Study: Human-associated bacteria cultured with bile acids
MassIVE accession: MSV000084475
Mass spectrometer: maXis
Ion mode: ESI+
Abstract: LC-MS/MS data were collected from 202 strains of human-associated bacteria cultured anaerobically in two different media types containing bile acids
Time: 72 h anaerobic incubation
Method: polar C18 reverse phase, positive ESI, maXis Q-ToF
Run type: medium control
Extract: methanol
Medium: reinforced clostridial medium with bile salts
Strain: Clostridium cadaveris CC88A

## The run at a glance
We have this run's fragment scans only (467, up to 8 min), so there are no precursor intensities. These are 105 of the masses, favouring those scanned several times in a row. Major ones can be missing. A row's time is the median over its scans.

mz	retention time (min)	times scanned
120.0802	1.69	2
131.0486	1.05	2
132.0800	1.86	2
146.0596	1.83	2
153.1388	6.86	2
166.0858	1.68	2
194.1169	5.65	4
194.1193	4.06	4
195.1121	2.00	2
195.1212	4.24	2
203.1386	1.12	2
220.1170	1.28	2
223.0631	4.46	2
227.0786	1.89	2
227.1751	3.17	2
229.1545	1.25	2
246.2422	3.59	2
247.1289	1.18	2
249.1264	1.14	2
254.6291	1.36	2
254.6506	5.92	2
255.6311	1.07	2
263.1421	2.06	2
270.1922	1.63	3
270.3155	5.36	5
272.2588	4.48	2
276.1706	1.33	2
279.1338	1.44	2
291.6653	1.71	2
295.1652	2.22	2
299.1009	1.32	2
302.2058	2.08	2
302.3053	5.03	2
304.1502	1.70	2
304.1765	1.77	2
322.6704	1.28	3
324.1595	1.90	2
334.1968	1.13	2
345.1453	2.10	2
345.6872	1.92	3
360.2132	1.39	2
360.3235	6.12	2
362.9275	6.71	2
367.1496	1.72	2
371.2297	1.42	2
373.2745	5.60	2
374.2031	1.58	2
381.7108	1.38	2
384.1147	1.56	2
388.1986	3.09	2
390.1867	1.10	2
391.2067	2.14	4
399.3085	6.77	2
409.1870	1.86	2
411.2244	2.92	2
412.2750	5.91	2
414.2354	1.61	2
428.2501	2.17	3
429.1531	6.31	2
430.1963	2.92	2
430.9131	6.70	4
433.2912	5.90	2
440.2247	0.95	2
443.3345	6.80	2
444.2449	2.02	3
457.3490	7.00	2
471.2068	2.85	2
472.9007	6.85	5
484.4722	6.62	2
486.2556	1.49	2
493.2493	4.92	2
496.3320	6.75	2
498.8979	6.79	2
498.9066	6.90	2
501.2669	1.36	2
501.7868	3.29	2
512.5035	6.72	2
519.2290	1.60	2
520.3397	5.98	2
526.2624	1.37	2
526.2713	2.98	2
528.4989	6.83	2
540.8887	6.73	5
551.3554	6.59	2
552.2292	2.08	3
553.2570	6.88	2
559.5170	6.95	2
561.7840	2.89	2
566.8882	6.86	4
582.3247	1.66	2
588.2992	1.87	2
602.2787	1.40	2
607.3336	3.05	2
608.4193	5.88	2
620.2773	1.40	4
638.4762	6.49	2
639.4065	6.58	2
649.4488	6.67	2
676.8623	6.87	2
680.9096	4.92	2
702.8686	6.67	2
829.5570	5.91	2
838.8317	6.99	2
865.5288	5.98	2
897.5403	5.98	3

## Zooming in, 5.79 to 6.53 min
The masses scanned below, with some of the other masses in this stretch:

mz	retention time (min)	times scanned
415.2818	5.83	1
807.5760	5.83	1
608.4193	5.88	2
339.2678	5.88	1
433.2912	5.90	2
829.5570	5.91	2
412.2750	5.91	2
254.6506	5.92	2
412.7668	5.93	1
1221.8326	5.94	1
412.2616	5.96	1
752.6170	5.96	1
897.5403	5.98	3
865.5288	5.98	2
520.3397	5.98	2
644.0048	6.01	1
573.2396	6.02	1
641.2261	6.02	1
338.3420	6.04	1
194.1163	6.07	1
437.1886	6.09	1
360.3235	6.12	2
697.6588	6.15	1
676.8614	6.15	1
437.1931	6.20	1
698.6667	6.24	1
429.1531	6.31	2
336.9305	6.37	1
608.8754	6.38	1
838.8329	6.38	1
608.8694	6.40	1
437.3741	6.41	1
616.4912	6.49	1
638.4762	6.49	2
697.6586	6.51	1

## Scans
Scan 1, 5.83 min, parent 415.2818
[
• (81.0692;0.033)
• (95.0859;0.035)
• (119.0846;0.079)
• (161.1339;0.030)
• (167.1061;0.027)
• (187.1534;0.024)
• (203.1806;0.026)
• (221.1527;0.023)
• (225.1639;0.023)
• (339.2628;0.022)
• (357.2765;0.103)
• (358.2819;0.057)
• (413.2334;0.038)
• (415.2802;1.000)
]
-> C24H40NaO4+; most likely C24H40O4 as [M+Na]+. No structure assigned. Class: Steroids and steroid derivatives.
Peak assignments: 415.2802 C24H40NaO4+ (precursor); 357.2765 C22H38NaO2+; 225.1639 C17H21+; 221.1527 C14H21O2+; 203.1806 C15H23+; 167.1061 C10H15O2+; 119.0846 C9H11+; 95.0859 C7H11+; 81.0692 C6H9+
Structure candidates for C24H40O4 [M+Na]+, most likely first: 0.10 Deoxycholic acid, CC(CCC(=O)O)C1CCC2C3CCC4CC(O)CCC4(C)C3CC(O)C12C; 0.05 1beta,3alpha-Dihydroxy-5beta-cholan-24-oic Acid, CC(CCC(=O)O)C1CCC2C3CCC4CC(O)CC(O)C4(C)C3CCC12C; 0.04 ChenoDeoxyCholic acid, CC(CCC(=O)O)C1CCC2C3C(O)CC4CC(O)CCC4(C)C3CCC12C; 0.04 Hyodeoxycholic acid, CC(CCC(=O)O)C1CCC2C3CC(O)C4CC(O)CCC4(C)C3CCC12C; 0.77 not listed

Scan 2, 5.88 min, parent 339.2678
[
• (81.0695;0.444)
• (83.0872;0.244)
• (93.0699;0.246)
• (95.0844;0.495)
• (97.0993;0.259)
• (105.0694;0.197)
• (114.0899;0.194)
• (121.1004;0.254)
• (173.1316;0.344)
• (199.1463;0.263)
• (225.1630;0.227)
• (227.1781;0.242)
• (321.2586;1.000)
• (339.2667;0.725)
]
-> Ion formula C24H35O+; adduct and structure open. A better scan would help confirm this.
Peak assignments: 339.2667 C24H35O+ (precursor); 321.2586 C24H33+; 227.1781 C17H23+; 225.1630 C17H21+; 173.1316 C13H17+; 121.1004 C9H13+; 105.0694 C8H9+; 93.0699 C7H9+; 81.0695 C6H9+
Structure candidates for C24H34O [M+H]+, most likely first: 0.12 CC12CCC3C(CCC4CC(=C5C=CC=C5)CCC43C)C1CCC2O; 0.88 not listed

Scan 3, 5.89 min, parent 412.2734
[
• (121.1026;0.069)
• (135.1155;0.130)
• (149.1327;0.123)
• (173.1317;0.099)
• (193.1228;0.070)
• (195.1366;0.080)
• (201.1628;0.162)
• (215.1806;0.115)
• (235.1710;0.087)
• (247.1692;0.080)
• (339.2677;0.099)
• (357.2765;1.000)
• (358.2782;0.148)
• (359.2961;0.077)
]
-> Fragments with one fitting formula: 173.1317 C13H17+, 149.1327 C11H17+.

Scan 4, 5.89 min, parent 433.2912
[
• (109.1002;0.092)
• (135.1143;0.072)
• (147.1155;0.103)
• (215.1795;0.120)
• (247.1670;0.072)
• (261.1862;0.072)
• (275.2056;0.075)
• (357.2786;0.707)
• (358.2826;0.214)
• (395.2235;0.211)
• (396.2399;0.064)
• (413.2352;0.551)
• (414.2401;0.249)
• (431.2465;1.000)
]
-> Ion formula C24H42NaO5+; adduct and structure open. This ion alone may not settle the call. Some main peaks are unassigned, so the spectrum may be mixed.

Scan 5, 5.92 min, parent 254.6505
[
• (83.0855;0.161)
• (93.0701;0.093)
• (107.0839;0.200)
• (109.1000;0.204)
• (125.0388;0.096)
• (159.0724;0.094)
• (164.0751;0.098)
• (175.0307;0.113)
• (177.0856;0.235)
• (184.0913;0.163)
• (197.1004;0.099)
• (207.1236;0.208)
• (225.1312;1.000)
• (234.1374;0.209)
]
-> No confident match or formula.

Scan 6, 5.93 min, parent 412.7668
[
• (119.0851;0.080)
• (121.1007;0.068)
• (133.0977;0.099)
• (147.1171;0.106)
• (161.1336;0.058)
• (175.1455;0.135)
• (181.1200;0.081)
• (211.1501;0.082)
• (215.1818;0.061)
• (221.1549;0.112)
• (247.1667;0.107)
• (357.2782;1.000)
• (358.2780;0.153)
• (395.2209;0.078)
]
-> Fragments with one fitting formula: 147.1171 C11H15+, 121.1007 C9H13+, 119.0851 C9H11+.

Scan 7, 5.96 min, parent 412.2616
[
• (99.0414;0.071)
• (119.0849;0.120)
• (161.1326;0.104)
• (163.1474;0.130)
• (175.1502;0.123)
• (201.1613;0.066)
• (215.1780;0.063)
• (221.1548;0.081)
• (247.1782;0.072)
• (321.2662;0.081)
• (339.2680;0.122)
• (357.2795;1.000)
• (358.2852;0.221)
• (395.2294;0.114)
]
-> Fragments with one fitting formula: 163.1474 C12H19+, 161.1326 C12H17+, 119.0849 C9H11+.

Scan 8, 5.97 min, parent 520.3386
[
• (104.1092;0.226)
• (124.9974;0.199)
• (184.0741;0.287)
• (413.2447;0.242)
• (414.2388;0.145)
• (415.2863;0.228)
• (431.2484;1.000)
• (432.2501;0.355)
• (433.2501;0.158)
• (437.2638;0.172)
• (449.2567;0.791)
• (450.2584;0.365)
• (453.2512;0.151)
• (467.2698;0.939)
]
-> Ion formula probably C26H51NO7P+. Some main peaks are unassigned, so the spectrum may be mixed.

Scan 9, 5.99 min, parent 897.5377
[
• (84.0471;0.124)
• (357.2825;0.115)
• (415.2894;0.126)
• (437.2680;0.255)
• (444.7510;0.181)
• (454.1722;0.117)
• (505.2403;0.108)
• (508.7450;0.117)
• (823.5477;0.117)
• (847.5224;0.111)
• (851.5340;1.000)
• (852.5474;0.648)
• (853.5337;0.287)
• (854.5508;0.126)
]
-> Losses from the precursor: CH2O2 to 851.5340.

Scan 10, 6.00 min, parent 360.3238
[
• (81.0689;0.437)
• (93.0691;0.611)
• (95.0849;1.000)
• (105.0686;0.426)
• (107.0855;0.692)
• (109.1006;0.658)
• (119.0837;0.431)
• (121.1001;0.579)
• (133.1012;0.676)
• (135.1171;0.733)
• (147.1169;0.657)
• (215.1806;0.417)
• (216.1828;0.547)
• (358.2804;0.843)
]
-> Ion formula probably C24H42NO+. A better scan would help confirm this.

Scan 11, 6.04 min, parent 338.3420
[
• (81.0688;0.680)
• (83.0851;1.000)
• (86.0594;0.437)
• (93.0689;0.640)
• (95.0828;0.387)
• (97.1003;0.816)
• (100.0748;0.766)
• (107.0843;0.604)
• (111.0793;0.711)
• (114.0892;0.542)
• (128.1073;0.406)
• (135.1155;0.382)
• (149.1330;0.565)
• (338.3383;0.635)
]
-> Tentative formulas, best first: C22H44NO+ 0.91. If right, neutral C22H43NO, [M+H]+. Assuming C22H44NO+: assigned ions: 149.1330 C11H17+, 128.1073 C7H14NO+, 100.0748 C5H10NO+, 97.1003 C7H13+, 93.0689 C7H9+, 86.0594 C4H8NO+, 83.0851 C6H11+.

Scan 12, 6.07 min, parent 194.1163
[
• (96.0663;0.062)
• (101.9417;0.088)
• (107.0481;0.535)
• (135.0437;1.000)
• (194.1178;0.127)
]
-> Ion formula probably C11H16NO2+. A better scan would help confirm this.
Peak assignments: 194.1178 C11H16NO2+ (precursor); 135.0437 C8H7O2+; 107.0481 C7H7O+

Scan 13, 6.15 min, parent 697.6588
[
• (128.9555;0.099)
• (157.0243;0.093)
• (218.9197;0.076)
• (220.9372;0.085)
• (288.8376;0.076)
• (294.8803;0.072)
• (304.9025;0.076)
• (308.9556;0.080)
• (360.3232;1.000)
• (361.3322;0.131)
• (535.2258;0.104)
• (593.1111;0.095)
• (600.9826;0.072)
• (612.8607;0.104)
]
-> Ion formula probably C44H86N2NaO2+. A better scan would help confirm this.
Peak assignments: 360.3232 C22H43NNaO+

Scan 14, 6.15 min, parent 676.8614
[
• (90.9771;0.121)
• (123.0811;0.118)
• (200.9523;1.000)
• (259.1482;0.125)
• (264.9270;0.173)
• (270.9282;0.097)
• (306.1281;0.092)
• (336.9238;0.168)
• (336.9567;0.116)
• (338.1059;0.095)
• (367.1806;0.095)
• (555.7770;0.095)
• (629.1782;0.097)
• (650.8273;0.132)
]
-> Reads as inorganic or metal-containing ion.

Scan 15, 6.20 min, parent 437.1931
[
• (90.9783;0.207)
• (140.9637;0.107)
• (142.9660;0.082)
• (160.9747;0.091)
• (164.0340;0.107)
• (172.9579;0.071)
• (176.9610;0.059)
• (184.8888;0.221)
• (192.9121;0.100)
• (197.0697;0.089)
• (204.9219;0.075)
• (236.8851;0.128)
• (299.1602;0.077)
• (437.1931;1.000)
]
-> Ion formula probably C24H30NaO6+. A better scan would help confirm this.

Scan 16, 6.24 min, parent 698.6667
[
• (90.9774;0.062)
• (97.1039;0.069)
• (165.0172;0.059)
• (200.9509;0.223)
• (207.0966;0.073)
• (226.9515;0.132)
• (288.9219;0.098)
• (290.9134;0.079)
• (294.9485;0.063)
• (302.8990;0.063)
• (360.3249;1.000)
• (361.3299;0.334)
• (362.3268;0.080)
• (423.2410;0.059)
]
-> Ion formula probably C43H88NO5+.
Peak assignments: 362.3268 C20H44NO4+; 360.3249 C24H42NO+

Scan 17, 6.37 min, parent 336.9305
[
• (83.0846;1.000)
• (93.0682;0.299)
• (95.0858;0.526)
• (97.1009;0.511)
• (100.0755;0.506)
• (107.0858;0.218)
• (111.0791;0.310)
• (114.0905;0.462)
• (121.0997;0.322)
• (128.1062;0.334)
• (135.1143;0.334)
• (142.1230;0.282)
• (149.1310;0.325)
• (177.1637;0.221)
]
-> Fragments with one fitting formula: 107.0858 C8H11+, 97.1009 C7H13+, 95.0858 C7H11+, 83.0846 C6H11+.

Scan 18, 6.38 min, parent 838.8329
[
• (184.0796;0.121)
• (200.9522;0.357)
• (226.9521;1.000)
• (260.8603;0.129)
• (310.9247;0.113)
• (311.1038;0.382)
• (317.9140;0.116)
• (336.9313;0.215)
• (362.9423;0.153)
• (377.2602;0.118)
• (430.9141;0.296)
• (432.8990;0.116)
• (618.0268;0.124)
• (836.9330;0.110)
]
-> Reads as salt cluster ion. A better scan would help confirm this.

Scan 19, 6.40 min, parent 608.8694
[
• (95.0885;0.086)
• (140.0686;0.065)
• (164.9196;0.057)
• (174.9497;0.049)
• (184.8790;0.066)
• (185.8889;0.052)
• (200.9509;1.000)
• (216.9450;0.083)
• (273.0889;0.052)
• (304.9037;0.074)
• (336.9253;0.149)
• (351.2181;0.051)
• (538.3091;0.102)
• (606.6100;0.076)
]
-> Reads as inorganic or metal-containing ion.

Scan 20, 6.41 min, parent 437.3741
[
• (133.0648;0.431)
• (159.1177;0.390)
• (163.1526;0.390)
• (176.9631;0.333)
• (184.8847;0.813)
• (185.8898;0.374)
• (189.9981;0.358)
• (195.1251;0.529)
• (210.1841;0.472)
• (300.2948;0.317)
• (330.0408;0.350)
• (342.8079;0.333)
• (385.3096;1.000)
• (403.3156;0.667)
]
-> Fragments with one fitting formula: 159.1177 C12H15+.

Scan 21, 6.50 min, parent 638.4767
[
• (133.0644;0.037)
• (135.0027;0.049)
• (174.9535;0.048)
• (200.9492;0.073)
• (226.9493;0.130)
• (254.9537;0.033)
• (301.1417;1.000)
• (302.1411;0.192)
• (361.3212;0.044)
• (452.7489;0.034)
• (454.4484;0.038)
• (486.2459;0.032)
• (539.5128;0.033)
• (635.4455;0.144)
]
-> Ion formula probably C33H69NO8P+. A better scan would help confirm this.

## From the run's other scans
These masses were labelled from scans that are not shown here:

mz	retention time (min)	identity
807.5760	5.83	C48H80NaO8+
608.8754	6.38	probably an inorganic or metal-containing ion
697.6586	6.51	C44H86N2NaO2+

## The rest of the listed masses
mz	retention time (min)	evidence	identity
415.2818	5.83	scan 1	probably C24H40O4 [M+Na]+
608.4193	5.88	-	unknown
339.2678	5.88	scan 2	probably C24H35O+
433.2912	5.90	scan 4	probably C24H42NaO5+ (the spectrum may be mixed)
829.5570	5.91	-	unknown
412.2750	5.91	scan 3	unknown
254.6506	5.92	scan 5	unknown
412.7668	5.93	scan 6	unknown
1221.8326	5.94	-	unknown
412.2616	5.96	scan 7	unknown
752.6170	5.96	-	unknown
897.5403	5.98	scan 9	unknown
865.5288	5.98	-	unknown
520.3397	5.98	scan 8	tentatively C26H51NO7P+ (the spectrum may be mixed)
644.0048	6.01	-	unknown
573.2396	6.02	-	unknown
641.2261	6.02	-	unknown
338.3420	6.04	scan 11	unknown
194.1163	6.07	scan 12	tentatively C11H16NO2+
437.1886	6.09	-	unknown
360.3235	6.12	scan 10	tentatively C24H42NO+
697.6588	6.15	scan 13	tentatively C44H86N2NaO2+
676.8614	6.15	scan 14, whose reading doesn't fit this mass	unknown
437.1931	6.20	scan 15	tentatively C24H30NaO6+
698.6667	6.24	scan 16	tentatively C43H88NO5+
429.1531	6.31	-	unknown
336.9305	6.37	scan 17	unknown
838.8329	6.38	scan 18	probably a salt cluster ion
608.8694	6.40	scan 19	probably an inorganic or metal-containing ion
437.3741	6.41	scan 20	unknown
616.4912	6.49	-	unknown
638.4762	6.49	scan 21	tentatively C33H69NO8P+